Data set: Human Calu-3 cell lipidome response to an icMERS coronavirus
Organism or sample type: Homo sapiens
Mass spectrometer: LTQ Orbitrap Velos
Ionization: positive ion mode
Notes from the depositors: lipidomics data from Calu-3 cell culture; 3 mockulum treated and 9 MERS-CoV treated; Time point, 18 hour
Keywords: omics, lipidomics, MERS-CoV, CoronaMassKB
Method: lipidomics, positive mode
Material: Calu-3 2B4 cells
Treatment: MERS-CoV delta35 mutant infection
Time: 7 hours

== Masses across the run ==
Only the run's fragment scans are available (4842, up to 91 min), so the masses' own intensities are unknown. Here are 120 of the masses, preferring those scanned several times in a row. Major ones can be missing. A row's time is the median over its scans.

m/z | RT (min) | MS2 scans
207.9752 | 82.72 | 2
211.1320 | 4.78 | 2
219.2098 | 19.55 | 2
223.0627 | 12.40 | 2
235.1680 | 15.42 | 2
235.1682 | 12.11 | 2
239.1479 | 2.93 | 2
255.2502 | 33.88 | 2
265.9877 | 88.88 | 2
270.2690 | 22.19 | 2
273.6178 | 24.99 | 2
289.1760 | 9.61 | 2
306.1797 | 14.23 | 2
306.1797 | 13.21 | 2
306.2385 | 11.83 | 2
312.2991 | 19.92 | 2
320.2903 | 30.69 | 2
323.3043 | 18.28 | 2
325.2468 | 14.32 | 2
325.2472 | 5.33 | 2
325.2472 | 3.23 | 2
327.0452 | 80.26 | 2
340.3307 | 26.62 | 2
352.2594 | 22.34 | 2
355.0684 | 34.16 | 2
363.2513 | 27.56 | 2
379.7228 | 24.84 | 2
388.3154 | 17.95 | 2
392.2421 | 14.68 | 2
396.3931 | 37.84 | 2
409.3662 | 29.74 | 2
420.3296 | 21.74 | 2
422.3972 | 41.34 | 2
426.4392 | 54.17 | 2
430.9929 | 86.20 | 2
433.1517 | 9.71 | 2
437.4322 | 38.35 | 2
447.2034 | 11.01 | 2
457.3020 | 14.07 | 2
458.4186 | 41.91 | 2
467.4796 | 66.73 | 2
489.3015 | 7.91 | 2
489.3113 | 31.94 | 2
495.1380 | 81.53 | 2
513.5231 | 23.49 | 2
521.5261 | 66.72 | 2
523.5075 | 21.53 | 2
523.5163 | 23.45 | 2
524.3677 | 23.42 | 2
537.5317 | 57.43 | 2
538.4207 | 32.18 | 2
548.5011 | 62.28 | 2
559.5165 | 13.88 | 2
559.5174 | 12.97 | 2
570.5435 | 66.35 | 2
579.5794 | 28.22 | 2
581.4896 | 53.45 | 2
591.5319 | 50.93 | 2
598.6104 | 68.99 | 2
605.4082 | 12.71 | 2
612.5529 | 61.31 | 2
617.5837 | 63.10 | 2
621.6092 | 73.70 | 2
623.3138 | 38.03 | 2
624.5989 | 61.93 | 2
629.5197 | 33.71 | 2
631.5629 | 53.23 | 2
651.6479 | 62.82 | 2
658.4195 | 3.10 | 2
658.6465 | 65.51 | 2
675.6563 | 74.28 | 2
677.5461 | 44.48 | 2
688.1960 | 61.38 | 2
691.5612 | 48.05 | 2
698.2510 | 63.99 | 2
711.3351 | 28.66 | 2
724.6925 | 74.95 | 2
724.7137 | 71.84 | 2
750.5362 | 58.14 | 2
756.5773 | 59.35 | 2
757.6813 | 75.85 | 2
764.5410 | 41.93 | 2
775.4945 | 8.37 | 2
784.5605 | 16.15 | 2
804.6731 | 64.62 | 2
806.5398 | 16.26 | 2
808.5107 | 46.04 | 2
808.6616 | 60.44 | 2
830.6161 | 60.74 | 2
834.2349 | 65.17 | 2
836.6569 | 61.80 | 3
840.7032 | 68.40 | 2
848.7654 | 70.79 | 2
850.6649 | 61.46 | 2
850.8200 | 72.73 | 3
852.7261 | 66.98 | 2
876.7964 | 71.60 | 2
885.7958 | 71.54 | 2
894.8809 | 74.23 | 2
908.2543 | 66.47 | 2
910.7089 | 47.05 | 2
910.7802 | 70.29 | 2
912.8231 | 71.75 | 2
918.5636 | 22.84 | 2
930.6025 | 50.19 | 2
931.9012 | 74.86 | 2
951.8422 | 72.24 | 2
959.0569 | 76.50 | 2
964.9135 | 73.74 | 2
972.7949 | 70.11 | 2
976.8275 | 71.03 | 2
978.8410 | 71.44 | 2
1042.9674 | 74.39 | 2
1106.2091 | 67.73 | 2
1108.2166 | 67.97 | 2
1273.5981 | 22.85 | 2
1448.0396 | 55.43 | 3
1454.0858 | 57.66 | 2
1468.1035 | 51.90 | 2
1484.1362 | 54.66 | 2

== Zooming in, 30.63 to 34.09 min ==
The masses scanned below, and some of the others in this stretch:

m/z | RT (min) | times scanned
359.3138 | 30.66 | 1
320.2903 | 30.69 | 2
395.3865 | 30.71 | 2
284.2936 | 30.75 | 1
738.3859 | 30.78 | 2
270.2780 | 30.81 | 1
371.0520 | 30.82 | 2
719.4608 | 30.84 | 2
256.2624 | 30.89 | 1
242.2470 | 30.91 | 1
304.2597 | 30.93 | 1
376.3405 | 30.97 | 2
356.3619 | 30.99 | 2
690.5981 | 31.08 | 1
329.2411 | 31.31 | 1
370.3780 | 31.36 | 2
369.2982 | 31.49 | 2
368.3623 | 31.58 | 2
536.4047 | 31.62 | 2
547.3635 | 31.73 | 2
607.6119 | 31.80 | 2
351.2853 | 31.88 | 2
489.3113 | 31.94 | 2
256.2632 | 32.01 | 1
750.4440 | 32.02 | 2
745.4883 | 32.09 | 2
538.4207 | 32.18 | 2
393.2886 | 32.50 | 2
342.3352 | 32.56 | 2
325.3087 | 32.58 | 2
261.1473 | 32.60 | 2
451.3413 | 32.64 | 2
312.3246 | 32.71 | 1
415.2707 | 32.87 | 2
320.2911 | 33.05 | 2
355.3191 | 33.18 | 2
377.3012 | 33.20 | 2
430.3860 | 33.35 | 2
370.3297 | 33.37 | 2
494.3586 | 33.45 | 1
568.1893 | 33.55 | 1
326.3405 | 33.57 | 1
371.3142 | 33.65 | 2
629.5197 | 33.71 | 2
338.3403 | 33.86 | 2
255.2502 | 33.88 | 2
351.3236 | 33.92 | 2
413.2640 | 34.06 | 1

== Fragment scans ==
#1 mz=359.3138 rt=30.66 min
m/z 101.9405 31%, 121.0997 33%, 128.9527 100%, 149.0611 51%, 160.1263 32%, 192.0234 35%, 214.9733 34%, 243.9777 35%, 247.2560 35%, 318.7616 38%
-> Tentative composition C21H43O4+. This scan alone may not settle the call.

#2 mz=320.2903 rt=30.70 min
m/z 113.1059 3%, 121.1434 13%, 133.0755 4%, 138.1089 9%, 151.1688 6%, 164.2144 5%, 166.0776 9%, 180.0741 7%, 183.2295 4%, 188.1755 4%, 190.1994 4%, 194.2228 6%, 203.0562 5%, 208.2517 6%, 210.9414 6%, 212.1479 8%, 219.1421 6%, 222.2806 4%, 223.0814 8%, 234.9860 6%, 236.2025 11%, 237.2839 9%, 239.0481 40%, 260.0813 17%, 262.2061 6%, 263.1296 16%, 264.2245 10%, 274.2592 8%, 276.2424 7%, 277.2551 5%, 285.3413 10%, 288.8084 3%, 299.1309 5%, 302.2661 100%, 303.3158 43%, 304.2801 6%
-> Tentative composition C19H39NNaO+. Another ion of the same compound would help confirm this. Much of the strong signal is not assigned to this ion.

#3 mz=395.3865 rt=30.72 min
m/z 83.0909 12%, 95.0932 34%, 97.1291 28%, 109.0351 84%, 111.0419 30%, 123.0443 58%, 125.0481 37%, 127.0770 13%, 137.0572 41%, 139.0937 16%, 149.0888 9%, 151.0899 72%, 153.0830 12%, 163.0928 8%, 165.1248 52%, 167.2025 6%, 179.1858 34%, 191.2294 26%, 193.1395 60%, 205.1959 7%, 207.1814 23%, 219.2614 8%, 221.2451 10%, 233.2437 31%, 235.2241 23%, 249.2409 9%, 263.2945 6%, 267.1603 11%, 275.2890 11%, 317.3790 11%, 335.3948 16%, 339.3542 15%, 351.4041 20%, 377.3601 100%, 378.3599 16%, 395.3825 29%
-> The ion is C26H51O2+. This scan alone may not settle the call. Much of the strong signal is not assigned to this ion.

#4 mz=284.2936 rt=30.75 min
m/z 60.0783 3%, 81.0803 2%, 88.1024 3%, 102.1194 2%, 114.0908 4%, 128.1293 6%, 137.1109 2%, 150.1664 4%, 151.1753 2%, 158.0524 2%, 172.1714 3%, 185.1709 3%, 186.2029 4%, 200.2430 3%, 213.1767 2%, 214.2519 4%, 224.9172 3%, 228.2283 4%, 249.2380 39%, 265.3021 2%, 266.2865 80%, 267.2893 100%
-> The ion is C18H38NO+.

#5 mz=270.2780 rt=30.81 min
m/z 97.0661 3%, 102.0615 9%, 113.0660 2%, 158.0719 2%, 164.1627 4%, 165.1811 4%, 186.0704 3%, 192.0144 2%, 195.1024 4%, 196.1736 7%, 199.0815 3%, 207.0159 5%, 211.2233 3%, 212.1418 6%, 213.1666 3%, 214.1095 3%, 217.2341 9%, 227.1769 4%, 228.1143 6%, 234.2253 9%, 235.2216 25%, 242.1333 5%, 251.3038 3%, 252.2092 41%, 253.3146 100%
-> Tentative composition C17H36NO+. This scan alone may not settle the call. Much of the strong signal is not assigned to this ion.

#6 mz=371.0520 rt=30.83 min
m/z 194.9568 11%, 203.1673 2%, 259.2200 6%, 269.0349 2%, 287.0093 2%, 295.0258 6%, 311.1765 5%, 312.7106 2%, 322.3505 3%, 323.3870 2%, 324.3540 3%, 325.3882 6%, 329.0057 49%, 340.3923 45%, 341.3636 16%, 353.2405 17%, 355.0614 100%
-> Reads as metal adduct ion. This scan alone may not settle the call.

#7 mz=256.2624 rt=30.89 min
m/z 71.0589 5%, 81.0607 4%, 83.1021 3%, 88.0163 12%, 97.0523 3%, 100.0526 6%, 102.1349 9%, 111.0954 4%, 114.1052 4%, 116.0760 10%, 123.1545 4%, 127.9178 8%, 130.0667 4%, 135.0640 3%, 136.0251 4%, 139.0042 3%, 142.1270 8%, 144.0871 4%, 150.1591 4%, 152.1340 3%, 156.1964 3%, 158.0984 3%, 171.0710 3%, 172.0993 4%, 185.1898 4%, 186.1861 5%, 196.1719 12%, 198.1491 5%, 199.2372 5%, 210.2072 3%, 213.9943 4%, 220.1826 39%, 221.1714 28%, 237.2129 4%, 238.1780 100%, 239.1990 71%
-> Tentative composition C16H34NO+. Much of the strong signal is not assigned to this ion.

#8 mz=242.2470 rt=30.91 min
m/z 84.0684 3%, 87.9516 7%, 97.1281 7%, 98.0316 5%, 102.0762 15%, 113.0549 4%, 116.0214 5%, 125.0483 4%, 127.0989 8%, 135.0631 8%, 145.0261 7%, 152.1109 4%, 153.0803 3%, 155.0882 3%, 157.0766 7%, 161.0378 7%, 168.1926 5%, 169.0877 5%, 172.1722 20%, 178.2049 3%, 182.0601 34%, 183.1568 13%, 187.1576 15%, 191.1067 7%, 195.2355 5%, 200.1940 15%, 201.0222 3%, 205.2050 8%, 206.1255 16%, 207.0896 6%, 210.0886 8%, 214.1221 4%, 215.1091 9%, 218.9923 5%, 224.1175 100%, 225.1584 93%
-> Tentative composition C15H32NO+. This scan alone may not settle the call. Much of the strong signal is not assigned to this ion.

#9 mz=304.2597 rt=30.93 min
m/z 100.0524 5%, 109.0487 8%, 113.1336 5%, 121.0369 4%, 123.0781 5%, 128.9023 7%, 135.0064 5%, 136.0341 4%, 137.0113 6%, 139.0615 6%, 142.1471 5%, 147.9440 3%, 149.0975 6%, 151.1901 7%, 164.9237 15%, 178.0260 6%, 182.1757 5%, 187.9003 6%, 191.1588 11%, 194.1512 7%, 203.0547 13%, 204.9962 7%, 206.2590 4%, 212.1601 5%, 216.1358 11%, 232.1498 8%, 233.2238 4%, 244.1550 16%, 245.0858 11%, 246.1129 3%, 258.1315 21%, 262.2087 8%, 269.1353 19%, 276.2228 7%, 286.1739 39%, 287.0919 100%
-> The ion is C18H35NNaO+. Another ion of the same compound would help confirm this. Much of the strong signal is not assigned to this ion.

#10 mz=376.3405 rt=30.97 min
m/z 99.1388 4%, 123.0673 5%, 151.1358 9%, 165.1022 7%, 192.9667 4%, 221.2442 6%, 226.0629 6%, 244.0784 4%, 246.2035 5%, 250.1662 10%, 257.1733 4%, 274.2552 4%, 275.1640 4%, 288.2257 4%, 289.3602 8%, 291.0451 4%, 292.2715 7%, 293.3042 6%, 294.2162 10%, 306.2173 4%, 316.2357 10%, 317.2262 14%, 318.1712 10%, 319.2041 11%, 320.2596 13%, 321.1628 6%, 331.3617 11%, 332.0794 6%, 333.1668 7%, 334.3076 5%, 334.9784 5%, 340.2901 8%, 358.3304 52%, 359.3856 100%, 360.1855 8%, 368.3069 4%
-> Losses from the precursor: H2O to 358.3304. Small ions: 165.1022 C9H13N2O+.

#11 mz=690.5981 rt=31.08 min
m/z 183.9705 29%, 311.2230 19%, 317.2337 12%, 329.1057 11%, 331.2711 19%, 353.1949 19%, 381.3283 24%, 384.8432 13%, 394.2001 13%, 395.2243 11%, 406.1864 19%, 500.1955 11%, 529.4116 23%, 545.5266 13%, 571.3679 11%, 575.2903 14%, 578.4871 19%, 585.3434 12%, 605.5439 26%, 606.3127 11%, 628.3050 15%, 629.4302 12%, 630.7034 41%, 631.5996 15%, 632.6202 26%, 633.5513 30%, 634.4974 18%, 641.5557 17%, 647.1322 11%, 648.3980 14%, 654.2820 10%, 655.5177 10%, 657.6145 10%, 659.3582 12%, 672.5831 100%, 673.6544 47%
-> Assigned ions: 631.5996 C42H79O3+, 545.5266 C37H69O2+. Tentative composition C43H80NO5+.

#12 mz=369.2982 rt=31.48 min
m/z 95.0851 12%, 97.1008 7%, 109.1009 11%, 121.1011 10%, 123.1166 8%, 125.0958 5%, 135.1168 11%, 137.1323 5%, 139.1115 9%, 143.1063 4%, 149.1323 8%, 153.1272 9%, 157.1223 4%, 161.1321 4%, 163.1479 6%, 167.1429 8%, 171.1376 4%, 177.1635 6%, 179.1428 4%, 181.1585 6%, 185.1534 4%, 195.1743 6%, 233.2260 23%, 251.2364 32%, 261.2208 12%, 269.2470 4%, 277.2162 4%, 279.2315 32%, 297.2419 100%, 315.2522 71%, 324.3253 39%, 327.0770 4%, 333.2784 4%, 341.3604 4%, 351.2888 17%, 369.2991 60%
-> The ion is C22H41O4+.
Candidates, with the chance of each: 1,6-dioxacyclotetracosane-7,24-dione, O=C1CCCCCCCCCCCCCCCCC(=O)OCCCCO1 as [M+H]+ (25%) | O=C(O)CCCCCCCCCCCCCCCCC(=O)OCCCCO as [M+H-H2O]+ (in silico) (4%) | other (71%)

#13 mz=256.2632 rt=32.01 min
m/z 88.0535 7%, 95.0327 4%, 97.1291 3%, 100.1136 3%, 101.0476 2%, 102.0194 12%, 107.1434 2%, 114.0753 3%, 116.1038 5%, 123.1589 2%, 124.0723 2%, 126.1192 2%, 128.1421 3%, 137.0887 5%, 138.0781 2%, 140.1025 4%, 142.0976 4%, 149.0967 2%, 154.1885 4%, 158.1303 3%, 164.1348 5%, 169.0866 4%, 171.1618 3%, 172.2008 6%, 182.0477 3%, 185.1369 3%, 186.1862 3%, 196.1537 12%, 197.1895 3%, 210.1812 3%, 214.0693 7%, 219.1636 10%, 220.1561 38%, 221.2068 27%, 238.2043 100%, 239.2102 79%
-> Tentative composition C16H34NO+. This scan alone may not settle the call. Much of the strong signal is not assigned to this ion.

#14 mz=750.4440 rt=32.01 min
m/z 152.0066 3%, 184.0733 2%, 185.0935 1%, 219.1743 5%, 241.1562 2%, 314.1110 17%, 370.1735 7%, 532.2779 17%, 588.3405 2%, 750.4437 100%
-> Assigned ions: 370.1735 C18H25N3NaO4+, 314.1110 C14H17N3NaO4+, 219.1743 C15H23O+. Ion C44H61N3NaO6+, likely [M+Na]+ of C44H61N3O6; structure open.
Candidates for C44H61N3O6 [M+Na]+, with the chance of each: CC(C)(C)c1cc(Cn2c(=O)n(Cc3cc(C(C)(C)C)c(O)c(C(C)(C)C)c3)c(=O)n(Cc3cc(C(C)(C)C)c(O)c(C(C)(C)C)c3)c2=O)ccc1O (24%) | CCCCc1cc(O)ccc1Cn1c(=O)n(Cc2cc(CCCC)c(O)c(CCCC)c2)c(=O)n(Cc2cc(CCCC)c(O)c(CCCC)c2)c1=O (3%) | other (73%)

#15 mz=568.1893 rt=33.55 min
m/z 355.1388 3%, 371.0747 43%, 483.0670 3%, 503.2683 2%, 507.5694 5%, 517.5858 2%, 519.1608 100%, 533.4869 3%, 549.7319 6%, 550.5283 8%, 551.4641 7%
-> Tentative formulas, best first: C28H30N3O10+ 0.11.

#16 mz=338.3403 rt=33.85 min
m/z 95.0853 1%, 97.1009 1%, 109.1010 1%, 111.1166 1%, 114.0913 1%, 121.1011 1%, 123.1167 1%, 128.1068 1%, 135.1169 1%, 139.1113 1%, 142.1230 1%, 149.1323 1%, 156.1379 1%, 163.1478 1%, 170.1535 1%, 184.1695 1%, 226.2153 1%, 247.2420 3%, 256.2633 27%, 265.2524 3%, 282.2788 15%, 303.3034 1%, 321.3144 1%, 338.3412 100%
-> Assigned product ions: 282.2788 C18H36NO+, 256.2633 C16H34NO+. Ion C22H44NO+, likely [M+H]+ of C22H43NO; structure open.

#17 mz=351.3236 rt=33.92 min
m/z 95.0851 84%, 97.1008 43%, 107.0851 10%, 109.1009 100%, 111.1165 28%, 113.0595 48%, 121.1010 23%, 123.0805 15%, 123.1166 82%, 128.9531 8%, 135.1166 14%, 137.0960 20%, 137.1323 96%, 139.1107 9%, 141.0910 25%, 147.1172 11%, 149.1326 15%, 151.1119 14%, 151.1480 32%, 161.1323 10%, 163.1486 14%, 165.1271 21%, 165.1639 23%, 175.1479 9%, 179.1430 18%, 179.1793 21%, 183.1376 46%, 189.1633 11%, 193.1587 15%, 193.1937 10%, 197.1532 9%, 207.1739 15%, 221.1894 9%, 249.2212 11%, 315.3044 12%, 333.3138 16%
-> Fragments: 137.1323 C10H17+, 123.1166 C9H15+, 109.1009 C8H13+, 95.0851 C7H11+. The ion is C23H43O2+.

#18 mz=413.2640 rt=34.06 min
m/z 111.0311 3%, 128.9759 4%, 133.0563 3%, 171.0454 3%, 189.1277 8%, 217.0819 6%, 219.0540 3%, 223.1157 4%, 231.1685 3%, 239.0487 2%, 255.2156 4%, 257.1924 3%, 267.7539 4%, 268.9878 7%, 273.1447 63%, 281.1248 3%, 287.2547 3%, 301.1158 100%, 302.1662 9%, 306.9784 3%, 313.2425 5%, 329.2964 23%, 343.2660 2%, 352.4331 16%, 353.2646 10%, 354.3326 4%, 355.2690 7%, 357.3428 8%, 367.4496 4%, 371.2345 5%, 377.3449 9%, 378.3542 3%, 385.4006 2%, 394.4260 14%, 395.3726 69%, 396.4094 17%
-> Tentative composition C24H38NaO4+. This scan alone may not settle the call.

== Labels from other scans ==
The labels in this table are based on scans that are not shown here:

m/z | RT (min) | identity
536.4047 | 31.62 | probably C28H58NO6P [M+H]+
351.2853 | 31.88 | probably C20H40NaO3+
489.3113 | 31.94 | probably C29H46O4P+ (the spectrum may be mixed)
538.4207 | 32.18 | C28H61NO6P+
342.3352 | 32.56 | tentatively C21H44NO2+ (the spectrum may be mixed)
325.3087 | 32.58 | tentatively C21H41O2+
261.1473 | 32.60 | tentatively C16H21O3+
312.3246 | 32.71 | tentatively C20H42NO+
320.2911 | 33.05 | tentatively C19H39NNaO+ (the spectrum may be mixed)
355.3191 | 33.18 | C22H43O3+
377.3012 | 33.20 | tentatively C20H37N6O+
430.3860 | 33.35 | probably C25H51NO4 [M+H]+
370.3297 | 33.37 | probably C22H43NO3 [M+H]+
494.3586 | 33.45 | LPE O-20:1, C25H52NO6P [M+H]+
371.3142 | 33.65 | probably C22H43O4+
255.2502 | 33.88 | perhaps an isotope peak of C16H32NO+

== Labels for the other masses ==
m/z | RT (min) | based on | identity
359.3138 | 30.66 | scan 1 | tentatively C21H43O4+
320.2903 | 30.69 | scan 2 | tentatively C19H39NNaO+ (the spectrum may be mixed)
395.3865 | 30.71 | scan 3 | probably C26H51O2+ (the spectrum may be mixed)
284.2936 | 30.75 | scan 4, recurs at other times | probably C18H38NO+ (perhaps background, or a peak's tail)
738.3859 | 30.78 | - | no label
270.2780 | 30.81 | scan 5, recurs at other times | tentatively C17H36NO+ (the spectrum may be mixed) (perhaps background, or a peak's tail)
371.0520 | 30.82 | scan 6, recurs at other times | probably a metal adduct ion (perhaps background, or a peak's tail)
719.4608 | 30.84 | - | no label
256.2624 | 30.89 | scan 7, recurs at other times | tentatively C16H34NO+ (the spectrum may be mixed) (perhaps background, or a peak's tail)
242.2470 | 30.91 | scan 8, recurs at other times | tentatively C15H32NO+ (the spectrum may be mixed) (perhaps background, or a peak's tail)
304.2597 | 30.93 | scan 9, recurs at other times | probably C18H35NNaO+ (the spectrum may be mixed) (perhaps background, or a peak's tail)
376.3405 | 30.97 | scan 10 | no label
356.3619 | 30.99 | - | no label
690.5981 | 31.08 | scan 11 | tentatively C43H80NO5+
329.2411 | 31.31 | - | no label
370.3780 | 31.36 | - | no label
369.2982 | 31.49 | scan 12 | C22H41O4+
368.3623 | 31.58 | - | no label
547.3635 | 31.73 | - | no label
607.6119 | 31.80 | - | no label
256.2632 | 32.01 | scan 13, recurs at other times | tentatively C16H34NO+ (the spectrum may be mixed) (perhaps background, or a peak's tail)
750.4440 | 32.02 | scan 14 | probably C44H61N3O6 [M+Na]+
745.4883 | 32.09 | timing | probably [M+NH4]+ of the molecule that gives 750.4440 (C44H61N3O6)
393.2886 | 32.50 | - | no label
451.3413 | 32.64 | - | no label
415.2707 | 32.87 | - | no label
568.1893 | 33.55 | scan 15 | no label
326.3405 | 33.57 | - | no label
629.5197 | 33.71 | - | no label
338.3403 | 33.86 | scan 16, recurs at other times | probably C22H43NO [M+H]+ (perhaps background, or a peak's tail)
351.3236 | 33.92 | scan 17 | C23H43O2+
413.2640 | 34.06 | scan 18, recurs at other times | tentatively C24H38NaO4+ (perhaps background, or a peak's tail)

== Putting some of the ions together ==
- At 32.02 min, 2 masses probably come from one molecule, C44H61N3O6: 750.4440 [M+Na]+ and 745.4883 [M+NH4]+.